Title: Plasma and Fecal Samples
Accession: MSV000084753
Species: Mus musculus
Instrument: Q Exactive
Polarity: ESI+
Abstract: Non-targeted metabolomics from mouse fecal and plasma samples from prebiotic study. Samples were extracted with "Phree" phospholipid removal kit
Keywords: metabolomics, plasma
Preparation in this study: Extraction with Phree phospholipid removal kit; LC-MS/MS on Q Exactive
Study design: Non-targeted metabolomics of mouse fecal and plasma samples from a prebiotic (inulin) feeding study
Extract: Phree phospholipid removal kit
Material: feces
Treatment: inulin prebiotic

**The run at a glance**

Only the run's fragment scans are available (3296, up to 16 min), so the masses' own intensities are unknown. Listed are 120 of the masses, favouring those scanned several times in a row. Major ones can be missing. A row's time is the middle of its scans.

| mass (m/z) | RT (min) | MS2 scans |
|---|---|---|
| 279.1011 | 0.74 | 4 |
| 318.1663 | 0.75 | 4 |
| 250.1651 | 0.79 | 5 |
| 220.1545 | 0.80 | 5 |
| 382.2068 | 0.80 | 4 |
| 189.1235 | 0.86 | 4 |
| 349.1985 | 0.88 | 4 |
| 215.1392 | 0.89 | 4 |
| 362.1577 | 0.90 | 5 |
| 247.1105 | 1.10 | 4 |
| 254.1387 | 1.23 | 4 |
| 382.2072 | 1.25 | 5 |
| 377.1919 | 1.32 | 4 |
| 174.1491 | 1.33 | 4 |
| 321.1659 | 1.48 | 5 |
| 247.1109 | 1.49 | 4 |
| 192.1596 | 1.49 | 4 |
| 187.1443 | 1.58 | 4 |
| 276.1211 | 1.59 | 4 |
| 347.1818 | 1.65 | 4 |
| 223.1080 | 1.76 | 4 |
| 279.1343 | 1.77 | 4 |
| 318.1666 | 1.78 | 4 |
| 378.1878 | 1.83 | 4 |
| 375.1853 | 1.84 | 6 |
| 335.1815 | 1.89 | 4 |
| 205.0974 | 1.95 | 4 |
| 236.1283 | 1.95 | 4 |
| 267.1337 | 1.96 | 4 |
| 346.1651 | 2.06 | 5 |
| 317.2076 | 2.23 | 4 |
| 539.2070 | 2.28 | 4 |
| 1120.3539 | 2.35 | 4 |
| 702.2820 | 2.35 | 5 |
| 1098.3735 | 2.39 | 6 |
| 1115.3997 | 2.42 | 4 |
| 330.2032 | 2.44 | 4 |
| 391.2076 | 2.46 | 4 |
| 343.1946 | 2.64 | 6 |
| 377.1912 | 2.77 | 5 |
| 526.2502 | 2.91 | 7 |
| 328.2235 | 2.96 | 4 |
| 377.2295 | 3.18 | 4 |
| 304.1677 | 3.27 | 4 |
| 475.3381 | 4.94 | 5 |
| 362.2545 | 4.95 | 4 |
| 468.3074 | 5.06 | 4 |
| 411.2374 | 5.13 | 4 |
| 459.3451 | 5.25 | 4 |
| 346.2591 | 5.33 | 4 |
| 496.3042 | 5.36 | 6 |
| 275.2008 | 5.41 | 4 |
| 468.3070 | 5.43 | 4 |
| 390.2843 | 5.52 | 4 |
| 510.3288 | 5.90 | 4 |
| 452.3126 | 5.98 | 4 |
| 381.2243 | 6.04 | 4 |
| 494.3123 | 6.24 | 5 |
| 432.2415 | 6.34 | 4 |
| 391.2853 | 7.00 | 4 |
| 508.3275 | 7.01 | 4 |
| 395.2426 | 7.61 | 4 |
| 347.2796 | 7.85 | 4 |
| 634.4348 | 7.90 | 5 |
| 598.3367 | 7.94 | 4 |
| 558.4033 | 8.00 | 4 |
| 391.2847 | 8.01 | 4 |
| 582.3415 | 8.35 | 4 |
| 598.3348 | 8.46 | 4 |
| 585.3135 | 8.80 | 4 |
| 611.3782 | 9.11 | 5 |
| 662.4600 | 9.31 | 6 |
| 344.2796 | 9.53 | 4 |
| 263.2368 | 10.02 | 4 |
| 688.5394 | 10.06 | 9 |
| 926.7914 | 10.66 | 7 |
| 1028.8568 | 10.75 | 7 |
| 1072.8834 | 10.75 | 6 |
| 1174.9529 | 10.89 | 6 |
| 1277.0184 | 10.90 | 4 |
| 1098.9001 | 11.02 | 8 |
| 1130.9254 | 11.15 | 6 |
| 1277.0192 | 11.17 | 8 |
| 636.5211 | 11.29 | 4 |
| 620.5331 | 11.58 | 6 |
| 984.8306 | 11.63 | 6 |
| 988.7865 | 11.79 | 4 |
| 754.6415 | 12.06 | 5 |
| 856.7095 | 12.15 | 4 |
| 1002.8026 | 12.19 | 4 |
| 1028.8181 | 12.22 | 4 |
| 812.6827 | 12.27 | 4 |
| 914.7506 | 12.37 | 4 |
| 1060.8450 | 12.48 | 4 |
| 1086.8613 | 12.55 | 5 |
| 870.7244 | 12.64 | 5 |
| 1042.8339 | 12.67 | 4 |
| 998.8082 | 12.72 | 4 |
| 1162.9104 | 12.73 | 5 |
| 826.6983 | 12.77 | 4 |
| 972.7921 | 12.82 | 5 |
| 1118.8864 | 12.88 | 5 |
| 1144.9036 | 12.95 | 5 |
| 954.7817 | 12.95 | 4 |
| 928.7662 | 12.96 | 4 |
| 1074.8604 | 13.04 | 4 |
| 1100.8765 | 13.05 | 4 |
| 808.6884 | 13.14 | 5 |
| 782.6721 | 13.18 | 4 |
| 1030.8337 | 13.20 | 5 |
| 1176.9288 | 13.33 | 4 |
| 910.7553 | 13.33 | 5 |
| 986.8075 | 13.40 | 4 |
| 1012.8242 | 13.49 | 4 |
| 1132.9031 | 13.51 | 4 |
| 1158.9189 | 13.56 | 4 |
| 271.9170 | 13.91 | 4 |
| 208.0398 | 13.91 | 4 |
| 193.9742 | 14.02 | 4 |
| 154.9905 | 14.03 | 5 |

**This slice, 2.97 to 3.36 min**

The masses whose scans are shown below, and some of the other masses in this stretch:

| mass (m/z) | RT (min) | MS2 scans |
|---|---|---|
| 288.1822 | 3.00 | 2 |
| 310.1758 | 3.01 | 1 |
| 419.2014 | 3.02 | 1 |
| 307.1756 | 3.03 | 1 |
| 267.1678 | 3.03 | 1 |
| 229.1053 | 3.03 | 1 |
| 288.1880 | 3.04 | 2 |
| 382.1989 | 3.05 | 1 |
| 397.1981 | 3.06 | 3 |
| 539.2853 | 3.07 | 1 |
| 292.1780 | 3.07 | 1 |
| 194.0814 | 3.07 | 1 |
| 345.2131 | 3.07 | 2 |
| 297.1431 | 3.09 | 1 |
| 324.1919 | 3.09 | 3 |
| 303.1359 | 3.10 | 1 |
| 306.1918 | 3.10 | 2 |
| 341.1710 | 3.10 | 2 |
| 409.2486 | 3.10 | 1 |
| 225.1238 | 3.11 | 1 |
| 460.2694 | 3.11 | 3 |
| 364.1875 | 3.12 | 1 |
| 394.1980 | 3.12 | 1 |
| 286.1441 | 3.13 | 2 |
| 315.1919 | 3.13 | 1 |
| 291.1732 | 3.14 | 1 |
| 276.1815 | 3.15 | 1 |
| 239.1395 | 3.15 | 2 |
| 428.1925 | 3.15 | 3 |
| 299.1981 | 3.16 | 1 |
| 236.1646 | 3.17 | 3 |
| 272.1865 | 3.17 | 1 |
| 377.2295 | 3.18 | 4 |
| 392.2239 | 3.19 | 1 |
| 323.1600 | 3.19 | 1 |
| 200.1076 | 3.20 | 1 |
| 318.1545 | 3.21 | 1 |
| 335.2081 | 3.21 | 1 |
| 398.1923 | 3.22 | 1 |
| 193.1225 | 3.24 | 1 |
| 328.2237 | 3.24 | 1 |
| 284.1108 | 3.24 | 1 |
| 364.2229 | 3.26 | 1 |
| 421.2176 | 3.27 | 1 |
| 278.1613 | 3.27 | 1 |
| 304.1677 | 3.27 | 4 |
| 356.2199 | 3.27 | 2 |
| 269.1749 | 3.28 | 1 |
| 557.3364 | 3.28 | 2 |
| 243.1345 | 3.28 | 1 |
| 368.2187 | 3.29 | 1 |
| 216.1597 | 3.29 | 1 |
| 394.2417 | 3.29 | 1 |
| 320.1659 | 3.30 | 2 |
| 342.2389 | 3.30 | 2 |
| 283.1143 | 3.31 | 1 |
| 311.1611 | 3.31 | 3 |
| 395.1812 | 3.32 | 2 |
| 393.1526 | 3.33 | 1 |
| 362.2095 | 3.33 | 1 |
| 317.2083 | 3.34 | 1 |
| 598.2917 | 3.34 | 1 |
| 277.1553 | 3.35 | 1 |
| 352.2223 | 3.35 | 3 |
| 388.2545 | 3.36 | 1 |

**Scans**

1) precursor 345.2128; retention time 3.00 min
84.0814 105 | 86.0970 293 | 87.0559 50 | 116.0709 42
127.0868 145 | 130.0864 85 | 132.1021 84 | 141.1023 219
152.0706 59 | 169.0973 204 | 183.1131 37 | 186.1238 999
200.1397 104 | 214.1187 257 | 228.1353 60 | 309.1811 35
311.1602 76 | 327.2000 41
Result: C15H29N4O5+; most likely C15H28N4O5 as [M+H]+. No structure assigned. (p = 0.99).
Fragment ions: 84.0814 C5H10N+ | 86.0970 C5H12N+ | 87.0559 C3H7N2O+ | 116.0709 C5H10NO2+ | 127.0868 C6H11N2O+ | 130.0864 C6H12NO2+ | 132.1021 C6H14NO2+ | 141.1023 C7H13N2O+ | 152.0706 C8H10NO2+ | 169.0973 C8H13N2O2+ | 186.1238 C8H16N3O2+ | 200.1397 C9H18N3O2+ | 214.1187 C9H16N3O3+ | 228.1353 C10H18N3O3+

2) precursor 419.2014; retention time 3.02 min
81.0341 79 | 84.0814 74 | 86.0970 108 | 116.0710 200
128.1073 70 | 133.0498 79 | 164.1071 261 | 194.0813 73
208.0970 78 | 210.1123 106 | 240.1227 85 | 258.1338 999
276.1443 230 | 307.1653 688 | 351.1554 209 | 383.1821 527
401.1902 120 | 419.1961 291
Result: Precursor loses H2O to 401.1902, 2 H2O to 383.1821. Fragments with one fitting formula: 128.1073 C7H14NO+, 116.0710 C5H10NO2+, 86.0970 C5H12N+, 84.0814 C5H10N+, 81.0341 C5H5O+. Formula candidates: C18H31N2O9+, score 0.46. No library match.

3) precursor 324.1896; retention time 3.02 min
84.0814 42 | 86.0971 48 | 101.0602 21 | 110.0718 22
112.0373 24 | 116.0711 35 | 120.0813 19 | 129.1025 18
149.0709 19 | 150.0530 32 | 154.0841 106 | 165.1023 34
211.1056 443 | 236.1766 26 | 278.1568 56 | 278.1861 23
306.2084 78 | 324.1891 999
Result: C14H27N3NaO4+; most likely C14H27N3O4 as [M+Na]+. No structure assigned. (p = 0.91).
Fragment ions: 84.0814 C5H10N+ | 86.0971 C5H12N+ | 101.0602 C5H9O2+ | 110.0718 C5H8N3+ | 112.0373 C3H7NNaO2+ | 116.0711 C5H10NO2+ | 120.0813 C8H10N+ | 129.1025 C6H13N2O+ | 149.0709 C8H9N2O+ | 150.0530 C6H9NNaO2+ | 154.0841 C6H13NNaO2+ | 165.1023 C9H13N2O+ | 211.1056 C8H16N2NaO3+ | 236.1766 C13H22N3O+ | 324.1891 C14H27N3NaO4+ (precursor)

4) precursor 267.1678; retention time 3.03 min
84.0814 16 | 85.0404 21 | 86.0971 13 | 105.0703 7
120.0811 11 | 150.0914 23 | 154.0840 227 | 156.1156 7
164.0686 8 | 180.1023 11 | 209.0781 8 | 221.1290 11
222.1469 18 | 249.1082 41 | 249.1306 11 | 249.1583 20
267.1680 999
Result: C12H24N2NaO3+; most likely C12H24N2O3 as [M+Na]+. No structure assigned. (p = 0.99).
Fragment ions: 84.0814 C5H10N+ | 85.0404 C3H5N2O+ | 86.0971 C5H12N+ | 120.0811 C8H10N+ | 150.0914 C9H12NO+ | 154.0840 C6H13NNaO2+ | 180.1023 C10H14NO2+ | 222.1469 C11H21NNaO2+ (CH3NO lost) | 249.1583 C12H22N2NaO2+ (H2O lost) | 267.1680 C12H24N2NaO3+ (precursor)
Ranked candidates for C12H24N2O3 [M+Na]+: Leucylleucine, CC(C)CC(N)C(=O)NC(CC(C)C)C(=O)O (0.09) | H-Ile-Leu-OH, CCC(C)C(N)C(=O)NC(CC(C)C)C(=O)O (0.06) | none of these (0.85)

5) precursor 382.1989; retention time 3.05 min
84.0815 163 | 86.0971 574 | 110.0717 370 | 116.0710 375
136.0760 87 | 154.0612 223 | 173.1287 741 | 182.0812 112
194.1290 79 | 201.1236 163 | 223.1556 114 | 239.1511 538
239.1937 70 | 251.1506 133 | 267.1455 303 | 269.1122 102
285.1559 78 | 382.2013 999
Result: Fragments with one fitting formula: 154.0612 C6H8N3O2+, 136.0760 C8H10NO+, 116.0710 C5H10NO2+, 86.0971 C5H12N+, 84.0815 C5H10N+. Often a marker: 86.0971 (leucine or isoleucine immonium), 84.0815 (lysine or pipecolate immonium); isomers are possible. No confident formula. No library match.

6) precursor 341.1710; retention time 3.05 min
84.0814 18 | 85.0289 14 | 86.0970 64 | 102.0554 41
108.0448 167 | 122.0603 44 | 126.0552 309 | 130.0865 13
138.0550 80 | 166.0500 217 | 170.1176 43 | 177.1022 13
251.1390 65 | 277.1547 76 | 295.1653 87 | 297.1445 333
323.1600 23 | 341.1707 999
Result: Likely metal adduct ion. (p = 0.56)

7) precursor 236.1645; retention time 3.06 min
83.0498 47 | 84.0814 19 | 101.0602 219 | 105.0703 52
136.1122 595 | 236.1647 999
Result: The ion is C14H22NO2+. (p = 1.00).
Fragment ions: 83.0498 C5H7O+ | 101.0602 C5H9O2+ | 105.0703 C8H9+ | 136.1122 C9H14N+ | 236.1647 C14H22NO2+ (precursor)

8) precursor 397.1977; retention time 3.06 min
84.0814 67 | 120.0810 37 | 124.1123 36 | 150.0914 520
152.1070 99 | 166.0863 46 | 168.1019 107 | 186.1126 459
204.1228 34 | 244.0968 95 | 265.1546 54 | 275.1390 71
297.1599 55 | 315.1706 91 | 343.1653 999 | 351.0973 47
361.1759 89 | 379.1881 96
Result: C19H29N2O7+; most likely C19H28N2O7 as [M+H]+. No structure assigned. (p = 0.92).
Fragment ions: 84.0814 C5H10N+ | 150.0914 C9H12NO+ | 152.1070 C9H14NO+ | 166.0863 C9H12NO2+ | 168.1019 C9H14NO2+ | 186.1126 C9H16NO3+ | 265.1546 C14H21N2O3+ | 275.1390 C15H19N2O3+ | 297.1599 C18H21N2O2+ | 315.1706 C18H23N2O3+ | 343.1653 C19H23N2O4+ (3 H2O lost) | 361.1759 C19H25N2O5+ (2 H2O lost) | 379.1881 C19H27N2O6+ (H2O lost)

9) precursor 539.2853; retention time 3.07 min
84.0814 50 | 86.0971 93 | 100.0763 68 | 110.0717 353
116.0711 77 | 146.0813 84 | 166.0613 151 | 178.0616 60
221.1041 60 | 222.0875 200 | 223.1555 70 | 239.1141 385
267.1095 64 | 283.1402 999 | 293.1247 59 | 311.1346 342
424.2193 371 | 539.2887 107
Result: Best ion formula, uncertain: C24H39N6O8+. (p = 0.59).
Fragment ions: 84.0814 C5H10N+ | 86.0971 C5H12N+ | 100.0763 C5H10NO+ | 110.0717 C5H8N3+ | 116.0711 C5H10NO2+ | 146.0813 C6H12NO3+ | 166.0613 C7H8N3O2+ | 178.0616 C8H8N3O2+ | 221.1041 C10H13N4O2+ | 222.0875 C10H12N3O3+ | 267.1095 C11H15N4O4+ | 311.1346 C13H19N4O5+ | 424.2193 C19H30N5O6+ | 539.2887 C24H39N6O8+ (precursor)

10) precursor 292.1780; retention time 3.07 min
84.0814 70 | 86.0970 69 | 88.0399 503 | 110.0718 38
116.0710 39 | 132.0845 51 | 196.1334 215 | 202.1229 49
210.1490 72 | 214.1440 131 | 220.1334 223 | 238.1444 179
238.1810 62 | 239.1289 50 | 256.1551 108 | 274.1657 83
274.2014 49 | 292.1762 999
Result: Fragments with one fitting formula: 116.0710 C5H10NO2+, 88.0399 C3H6NO2+, 86.0970 C5H12N+, 84.0814 C5H10N+. No confident formula. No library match.

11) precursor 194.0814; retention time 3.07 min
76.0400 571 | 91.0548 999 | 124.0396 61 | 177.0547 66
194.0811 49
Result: C10H11NO3, seen as [M+H]+; assigned to Phenylacetylglycine, O=C(O)CNC(=O)Cc1ccccc1. (p = 0.90).
Fragment ions: 76.0400 C2H6NO2+ | 91.0548 C7H7+ benzyl/tropylium | 124.0396 C6H6NO2+ (C4H6O lost) | 177.0547 C10H9O3+ (NH3 lost) | 194.0811 C10H12NO3+ (precursor)
Ranked candidates for C10H11NO3 [M+H]+: Phenylacetylglycine, O=C(O)CNC(=O)Cc1ccccc1 (0.90) | none of these (0.10)

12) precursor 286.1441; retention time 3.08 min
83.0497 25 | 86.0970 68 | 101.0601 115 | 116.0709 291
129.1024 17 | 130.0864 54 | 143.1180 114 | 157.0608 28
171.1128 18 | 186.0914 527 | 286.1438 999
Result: The ion is C17H20NO3+. (p = 0.99).
Fragment ions: 83.0497 C5H7O+ | 86.0970 C5H12N+ | 101.0601 C5H9O2+ | 116.0709 C5H10NO2+ | 130.0864 C6H12NO2+ | 186.0914 C12H12NO+ | 286.1438 C17H20NO3+ (precursor)

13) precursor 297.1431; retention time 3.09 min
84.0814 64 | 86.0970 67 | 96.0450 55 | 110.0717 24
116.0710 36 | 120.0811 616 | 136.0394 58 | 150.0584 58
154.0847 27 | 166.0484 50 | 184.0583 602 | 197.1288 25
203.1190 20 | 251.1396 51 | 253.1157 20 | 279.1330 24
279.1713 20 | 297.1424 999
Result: Fragments with one fitting formula: 120.0811 C8H10N+, 116.0710 C5H10NO2+, 96.0450 C5H6NO+, 86.0970 C5H12N+, 84.0814 C5H10N+. Often a marker: 120.0811 (phenylalanine immonium); isomers are possible. No confident formula. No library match.

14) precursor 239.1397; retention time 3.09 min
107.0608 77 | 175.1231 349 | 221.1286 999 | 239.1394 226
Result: C12H19N2O3+; most likely C12H18N2O3 as [M+H]+. No structure assigned. (p = 0.96).
Fragment ions: 107.0608 C6H7N2+ | 175.1231 C11H15N2+ (CH2O2 + H2O lost) | 221.1286 C12H17N2O2+ (H2O lost) | 239.1394 C12H19N2O3+ (precursor)

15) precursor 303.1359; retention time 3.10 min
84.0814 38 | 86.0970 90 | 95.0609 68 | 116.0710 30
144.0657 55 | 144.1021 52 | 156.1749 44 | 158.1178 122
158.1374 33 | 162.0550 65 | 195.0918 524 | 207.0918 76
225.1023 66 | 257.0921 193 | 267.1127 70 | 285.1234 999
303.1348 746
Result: C16H19N2O4+; most likely C16H18N2O4 as [M+H]+. No structure assigned. This scan alone may not settle the call. (p = 0.74).
Fragment ions: 86.0970 C5H12N+ | 95.0609 C5H7N2+ | 144.0657 C6H10NO3+ | 144.1021 C7H14NO2+ | 162.0550 C9H8NO2+ | 195.0918 C13H11N2+ | 207.0918 C14H11N2+ | 225.1023 C14H13N2O+ (C2H6O3 lost) | 257.0921 C14H13N2O3+ (C2H6O lost) | 267.1127 C16H15N2O2+ (2 H2O lost) | 285.1234 C16H17N2O3+ (H2O lost) | 303.1348 C16H19N2O4+ (precursor)
Ranked candidates for C16H18N2O4 [M+H]+: Aspergillspin B, OCC(O)C(O)CC(O)c1nccc2c1[nH]c1ccccc12 (0.38) | none of these (0.62)

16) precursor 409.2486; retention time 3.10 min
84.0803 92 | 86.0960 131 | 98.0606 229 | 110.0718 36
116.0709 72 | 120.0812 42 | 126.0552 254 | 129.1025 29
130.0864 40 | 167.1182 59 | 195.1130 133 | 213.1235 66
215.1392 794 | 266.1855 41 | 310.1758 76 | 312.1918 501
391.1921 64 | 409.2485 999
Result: Fragments with one fitting formula: 126.0552 C6H8NO2+, 120.0812 C8H10N+, 116.0709 C5H10NO2+, 98.0606 C5H8NO+, 86.0960 C5H12N+, 84.0803 C5H10N+. Often a marker: 86.0960 (leucine or isoleucine immonium); isomers are possible. No confident formula. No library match.

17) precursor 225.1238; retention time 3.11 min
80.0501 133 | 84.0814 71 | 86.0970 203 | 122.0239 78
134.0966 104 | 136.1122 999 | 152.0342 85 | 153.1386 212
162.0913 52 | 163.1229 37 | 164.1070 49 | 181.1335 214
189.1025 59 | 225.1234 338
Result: C11H17N2O3+; most likely C11H16N2O3 as [M+H]+. No structure assigned. (p = 0.95).
Fragment ions: 80.0501 C5H6N+ | 84.0814 C5H10N+ | 86.0970 C5H12N+ | 122.0239 C6H4NO2+ | 134.0966 C9H12N+ (C2H5NO3 lost) | 136.1122 C9H14N+ (C2H3NO3 lost) | 152.0342 C7H6NO3+ (C4H11N lost) | 153.1386 C9H17N2+ (C2O3 lost) | 162.0913 C10H12NO+ (CH5NO2 lost) | 164.1070 C10H14NO+ (CH3NO2 lost) | 181.1335 C10H17N2O+ (CO2 lost) | 189.1025 C11H13N2O+ (2 H2O lost) | 225.1234 C11H17N2O3+ (precursor)
Ranked candidates for C11H16N2O3 [M+H]+: NCCCCCn1c(C=O)ccc1C(=O)O (in silico) (0.12) | none of these (0.88)

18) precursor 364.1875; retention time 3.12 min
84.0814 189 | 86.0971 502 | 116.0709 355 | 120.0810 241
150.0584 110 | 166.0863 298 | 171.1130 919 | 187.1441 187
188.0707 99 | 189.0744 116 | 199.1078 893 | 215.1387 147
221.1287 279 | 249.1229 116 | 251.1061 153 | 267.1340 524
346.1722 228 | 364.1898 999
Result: Formula candidates: C18H26N3O5+, score 0.51. If right, neutral C18H25N3O5, [M+H]+. If C18H26N3O5+: assigned product ions: 267.1340 C13H19N2O4+, 249.1229 C13H17N2O3+, 221.1287 C12H17N2O2+, 215.1387 C10H19N2O3+, 199.1078 C9H15N2O3+, 188.0707 C11H10NO2+, 187.1441 C9H19N2O2+, 171.1130 C8H15N2O2+, 166.0863 C9H12NO2+, 120.0810 C8H10N+, 116.0709 C5H10NO2+, 86.0971 C5H12N+, 84.0814 C5H10N+. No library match.

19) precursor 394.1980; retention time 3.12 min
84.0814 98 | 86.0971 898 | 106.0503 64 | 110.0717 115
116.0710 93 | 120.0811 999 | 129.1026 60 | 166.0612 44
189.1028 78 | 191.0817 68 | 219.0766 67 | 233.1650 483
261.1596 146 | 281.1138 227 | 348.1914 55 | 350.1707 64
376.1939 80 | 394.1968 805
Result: C19H28N3O6+; most likely C19H27N3O6 as [M+H]+. No structure assigned. (p = 0.96).
Fragment ions: 84.0814 C5H10N+ | 86.0971 C5H12N+ | 106.0503 C3H8NO3+ | 110.0717 C5H8N3+ | 116.0710 C5H10NO2+ | 120.0811 C8H10N+ | 129.1026 C6H13N2O+ | 166.0612 C7H8N3O2+ | 189.1028 C11H13N2O+ | 191.0817 C10H11N2O2+ | 219.0766 C11H11N2O3+ | 233.1650 C14H21N2O+ | 261.1596 C15H21N2O2+ | 281.1138 C13H17N2O5+ | 348.1914 C18H26N3O4+ (CH2O2 lost) | 350.1707 C17H24N3O5+ (C2H4O lost) | 394.1968 C19H28N3O6+ (precursor)
Ranked candidates for C19H27N3O6 [M+H]+: Ile-Phe-Asp, CCC(C)C(N)C(=O)NC(Cc1ccccc1)C(=O)NC(CC(=O)O)C(=O)O (0.51) | Leu-Phe-Asp, CC(C)CC(N)C(=O)NC(Cc1ccccc1)C(=O)NC(CC(=O)O)C(=O)O (0.09) | none of these (0.40)

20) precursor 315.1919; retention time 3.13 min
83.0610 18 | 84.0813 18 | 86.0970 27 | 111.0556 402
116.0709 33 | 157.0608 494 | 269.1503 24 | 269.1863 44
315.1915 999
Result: Best ion formula, uncertain: C15H27N2O5+. This scan alone may not settle the call. (p = 0.72).
Fragment ions: 86.0970 C5H12N+ | 111.0556 C5H7N2O+ | 116.0709 C5H10NO2+ | 157.0608 C6H9N2O3+ | 269.1503 C13H21N2O4+ (C2H6O lost) | 269.1863 C14H25N2O3+ (CH2O2 lost) | 315.1915 C15H27N2O5+ (precursor)

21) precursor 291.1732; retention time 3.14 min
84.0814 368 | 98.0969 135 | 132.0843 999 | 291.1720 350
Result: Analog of Met-Leu (CSCCC(N)C(=O)NC(CC(C)C)C(=O)O); mass difference +28.0313, +C2H4. Formula C13H26N2O3S, [M+H]+. The formula is firmer than the structure.
Fragment ions: 84.0814 C5H10N+ | 98.0969 C6H12N+ | 132.0843 C6H14NS+ | 291.1720 C13H27N2O3S+ (precursor)

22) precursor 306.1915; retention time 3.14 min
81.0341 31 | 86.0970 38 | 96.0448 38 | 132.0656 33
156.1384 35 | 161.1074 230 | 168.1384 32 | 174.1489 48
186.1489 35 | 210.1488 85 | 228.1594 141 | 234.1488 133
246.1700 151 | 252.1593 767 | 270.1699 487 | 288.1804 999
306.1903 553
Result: C14H28NO6+; most likely C14H27NO6 as [M+H]+. No structure assigned. (p = 0.90).
Fragment ions: 174.1489 C9H20NO2+ | 210.1488 C12H20NO2+ | 228.1594 C12H22NO3+ (C2H6O3 lost) | 234.1488 C14H20NO2+ | 246.1700 C12H24NO4+ (C2H4O2 lost) | 252.1593 C14H22NO3+ (3 H2O lost) | 270.1699 C14H24NO4+ (2 H2O lost) | 288.1804 C14H26NO5+ (H2O lost) | 306.1903 C14H28NO6+ (precursor)

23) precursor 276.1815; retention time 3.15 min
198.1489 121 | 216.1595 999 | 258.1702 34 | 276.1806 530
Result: C13H26NO5+; most likely C13H25NO5 as [M+H]+. No structure assigned. (p = 0.94).
Fragment ions: 198.1489 C11H20NO2+ (C2H6O3 lost) | 216.1595 C11H22NO3+ (C2H4O2 lost) | 276.1806 C13H26NO5+ (precursor)

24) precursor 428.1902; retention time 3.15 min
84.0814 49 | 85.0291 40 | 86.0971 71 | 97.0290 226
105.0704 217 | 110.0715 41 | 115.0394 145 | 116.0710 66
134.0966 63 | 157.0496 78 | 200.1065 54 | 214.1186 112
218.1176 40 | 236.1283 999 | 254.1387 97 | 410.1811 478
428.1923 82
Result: Precursor loses H2O to 410.1811. Fragments with one fitting formula: 134.0966 C9H12N+, 116.0710 C5H10NO2+, 115.0394 C5H7O3+, 105.0704 C8H9+, 97.0290 C5H5O2+, 86.0971 C5H12N+. Formula candidates: C18H31NNaO9+, score 0.31. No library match.

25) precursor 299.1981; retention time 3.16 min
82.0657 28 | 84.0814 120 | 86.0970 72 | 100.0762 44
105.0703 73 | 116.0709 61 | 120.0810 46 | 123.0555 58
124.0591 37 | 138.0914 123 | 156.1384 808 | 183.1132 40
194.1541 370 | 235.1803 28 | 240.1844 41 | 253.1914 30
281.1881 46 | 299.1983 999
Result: Formula candidates: C15H27N2O4+, score 0.73. If right, neutral C15H26N2O4, [M+H]+. If C15H27N2O4+: fragments: 194.1541 C12H20NO+, 183.1132 C9H15N2O2+, 156.1384 C9H18NO+, 138.0914 C8H12NO+, 123.0555 C6H7N2O+, 120.0810 C8H10N+, 116.0709 C5H10NO2+, 105.0703 C8H9+, 100.0762 C5H10NO+, 86.0970 C5H12N+, 84.0814 C5H10N+. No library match.

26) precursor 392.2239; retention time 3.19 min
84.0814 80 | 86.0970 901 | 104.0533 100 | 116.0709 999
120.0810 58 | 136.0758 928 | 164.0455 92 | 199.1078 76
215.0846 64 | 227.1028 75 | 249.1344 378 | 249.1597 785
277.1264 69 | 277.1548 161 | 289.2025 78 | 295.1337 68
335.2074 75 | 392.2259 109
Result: Fragments with one fitting formula: 120.0810 C8H10N+, 116.0709 C5H10NO2+, 86.0970 C5H12N+, 84.0814 C5H10N+. Often a marker: 86.0970 (leucine or isoleucine immonium); isomers are possible. No confident formula. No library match.

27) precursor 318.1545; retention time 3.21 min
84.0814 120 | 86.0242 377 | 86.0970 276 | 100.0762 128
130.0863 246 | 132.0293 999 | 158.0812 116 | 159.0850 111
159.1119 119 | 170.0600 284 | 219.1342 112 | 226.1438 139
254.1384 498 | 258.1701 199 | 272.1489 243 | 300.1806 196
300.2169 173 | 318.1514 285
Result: Precursor loses CH2O2 to 272.1489, CH2O2 + H2O to 254.1384. Fragments with one fitting formula: 100.0762 C5H10NO+, 86.0970 C5H12N+, 86.0242 C3H4NO2+, 84.0814 C5H10N+. Often a marker: 86.0970 (leucine or isoleucine immonium); isomers are possible. No confident formula. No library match.

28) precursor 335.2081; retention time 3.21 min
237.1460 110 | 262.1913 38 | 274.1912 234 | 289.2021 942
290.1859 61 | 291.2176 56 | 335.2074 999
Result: Precursor loses CH2O2 to 289.2021. Formula candidates: C17H27N4O3+, score 0.74; C16H31O7+, score 0.10. If right, neutral C17H26N4O3, [M+H]+. If C17H27N4O3+: assigned product ions: 291.2176 C16H27N4O+, 290.1859 C16H24N3O2+, 289.2021 C16H25N4O+, 274.1912 C16H24N3O+, 262.1913 C15H24N3O+. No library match.

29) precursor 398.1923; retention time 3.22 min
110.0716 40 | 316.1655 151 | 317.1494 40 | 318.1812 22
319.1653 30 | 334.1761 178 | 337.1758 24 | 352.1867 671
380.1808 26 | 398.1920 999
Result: Best ion formula, uncertain: C18H28N3O7+. (p = 0.64).
Fragment ions: 110.0716 C5H8N3+ | 316.1655 C17H22N3O3+ | 317.1494 C17H21N2O4+ | 319.1653 C17H23N2O4+ (CH5NO3 lost) | 334.1761 C17H24N3O4+ (CH2O2 + H2O lost) | 352.1867 C17H26N3O5+ (CH2O2 lost) | 398.1920 C18H28N3O7+ (precursor)

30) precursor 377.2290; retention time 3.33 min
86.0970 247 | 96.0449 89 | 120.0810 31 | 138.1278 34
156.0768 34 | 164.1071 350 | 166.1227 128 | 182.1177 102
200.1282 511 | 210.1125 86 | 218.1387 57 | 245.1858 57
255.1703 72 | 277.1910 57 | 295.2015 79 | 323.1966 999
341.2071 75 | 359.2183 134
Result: C17H33N2O7+; most likely C17H32N2O7 as [M+H]+. No structure assigned. (p = 0.88).
Fragment ions: 86.0970 C5H12N+ | 96.0449 C5H6NO+ | 164.1071 C10H14NO+ | 166.1227 C10H16NO+ | 182.1177 C10H16NO2+ | 200.1282 C10H18NO3+ | 218.1387 C10H20NO4+ | 245.1858 C12H25N2O3+ | 255.1703 C13H23N2O3+ | 277.1910 C16H25N2O2+ | 295.2015 C16H27N2O3+ | 323.1966 C17H27N2O4+ (3 H2O lost) | 341.2071 C17H29N2O5+ (2 H2O lost) | 359.2183 C17H31N2O6+ (H2O lost)

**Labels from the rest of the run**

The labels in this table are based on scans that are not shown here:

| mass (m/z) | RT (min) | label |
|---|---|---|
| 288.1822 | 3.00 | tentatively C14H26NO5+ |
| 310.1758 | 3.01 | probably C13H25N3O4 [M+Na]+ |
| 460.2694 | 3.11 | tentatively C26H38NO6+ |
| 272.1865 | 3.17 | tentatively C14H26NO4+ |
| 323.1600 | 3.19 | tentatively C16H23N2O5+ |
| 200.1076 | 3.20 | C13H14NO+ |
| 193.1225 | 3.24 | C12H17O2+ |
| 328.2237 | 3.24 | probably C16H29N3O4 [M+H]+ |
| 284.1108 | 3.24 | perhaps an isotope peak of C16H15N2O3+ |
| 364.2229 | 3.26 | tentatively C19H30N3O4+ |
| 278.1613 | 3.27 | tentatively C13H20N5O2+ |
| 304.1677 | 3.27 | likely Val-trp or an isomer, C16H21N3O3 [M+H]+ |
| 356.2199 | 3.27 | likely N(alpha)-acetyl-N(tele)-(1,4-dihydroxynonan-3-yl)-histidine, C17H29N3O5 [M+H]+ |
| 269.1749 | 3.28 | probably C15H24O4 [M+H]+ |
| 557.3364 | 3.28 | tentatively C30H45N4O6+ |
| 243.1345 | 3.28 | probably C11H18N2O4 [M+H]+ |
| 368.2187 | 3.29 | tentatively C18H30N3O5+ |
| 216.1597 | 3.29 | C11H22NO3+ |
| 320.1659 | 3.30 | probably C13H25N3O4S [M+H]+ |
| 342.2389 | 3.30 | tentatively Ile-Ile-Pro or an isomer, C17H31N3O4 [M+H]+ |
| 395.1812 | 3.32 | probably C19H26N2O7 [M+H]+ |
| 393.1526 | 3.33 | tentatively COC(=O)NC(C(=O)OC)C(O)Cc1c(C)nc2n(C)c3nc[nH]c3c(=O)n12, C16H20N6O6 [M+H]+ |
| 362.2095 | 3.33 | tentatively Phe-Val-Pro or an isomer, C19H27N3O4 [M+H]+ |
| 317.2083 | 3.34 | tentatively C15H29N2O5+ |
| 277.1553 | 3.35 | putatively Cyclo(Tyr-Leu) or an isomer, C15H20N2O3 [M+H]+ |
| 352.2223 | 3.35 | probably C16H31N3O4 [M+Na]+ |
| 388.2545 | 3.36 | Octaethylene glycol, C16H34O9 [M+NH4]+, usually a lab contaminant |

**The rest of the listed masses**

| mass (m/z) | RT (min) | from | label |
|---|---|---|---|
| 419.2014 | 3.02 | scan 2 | unknown |
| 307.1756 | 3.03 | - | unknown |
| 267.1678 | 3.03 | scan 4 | probably C12H24N2O3 [M+Na]+ |
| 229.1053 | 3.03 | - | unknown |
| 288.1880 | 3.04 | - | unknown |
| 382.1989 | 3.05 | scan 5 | unknown |
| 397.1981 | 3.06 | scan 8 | probably C19H28N2O7 [M+H]+ |
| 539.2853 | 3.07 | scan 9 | tentatively C24H39N6O8+ |
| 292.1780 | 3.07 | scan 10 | unknown |
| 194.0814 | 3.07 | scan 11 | Phenylacetylglycine, C10H11NO3 [M+H]+ |
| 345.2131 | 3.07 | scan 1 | probably C15H28N4O5 [M+H]+ |
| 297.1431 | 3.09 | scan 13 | unknown |
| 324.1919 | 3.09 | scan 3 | probably C14H27N3O4 [M+Na]+ |
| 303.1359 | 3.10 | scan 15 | probably C16H18N2O4 [M+H]+ |
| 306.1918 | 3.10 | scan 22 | probably C14H27NO6 [M+H]+ |
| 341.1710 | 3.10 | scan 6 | probably a metal adduct ion |
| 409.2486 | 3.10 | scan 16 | unknown |
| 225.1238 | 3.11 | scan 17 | probably C11H16N2O3 [M+H]+ |
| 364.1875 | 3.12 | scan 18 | unknown |
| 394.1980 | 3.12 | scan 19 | probably C19H27N3O6 [M+H]+ |
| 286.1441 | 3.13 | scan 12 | C17H20NO3+ |
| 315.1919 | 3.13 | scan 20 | tentatively C15H27N2O5+ |
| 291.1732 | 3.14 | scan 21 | probably C13H26N2O3S [M+H]+ |
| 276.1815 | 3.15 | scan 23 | probably C13H25NO5 [M+H]+ |
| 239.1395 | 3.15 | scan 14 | probably C12H18N2O3 [M+H]+ |
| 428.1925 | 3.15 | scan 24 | unknown |
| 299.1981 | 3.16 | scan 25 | unknown |
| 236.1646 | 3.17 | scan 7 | C14H22NO2+ |
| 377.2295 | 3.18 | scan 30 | probably C17H32N2O7 [M+H]+ |
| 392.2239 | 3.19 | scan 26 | unknown |
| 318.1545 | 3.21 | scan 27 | unknown |
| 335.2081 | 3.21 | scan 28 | unknown |
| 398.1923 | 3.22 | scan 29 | tentatively C18H28N3O7+ |
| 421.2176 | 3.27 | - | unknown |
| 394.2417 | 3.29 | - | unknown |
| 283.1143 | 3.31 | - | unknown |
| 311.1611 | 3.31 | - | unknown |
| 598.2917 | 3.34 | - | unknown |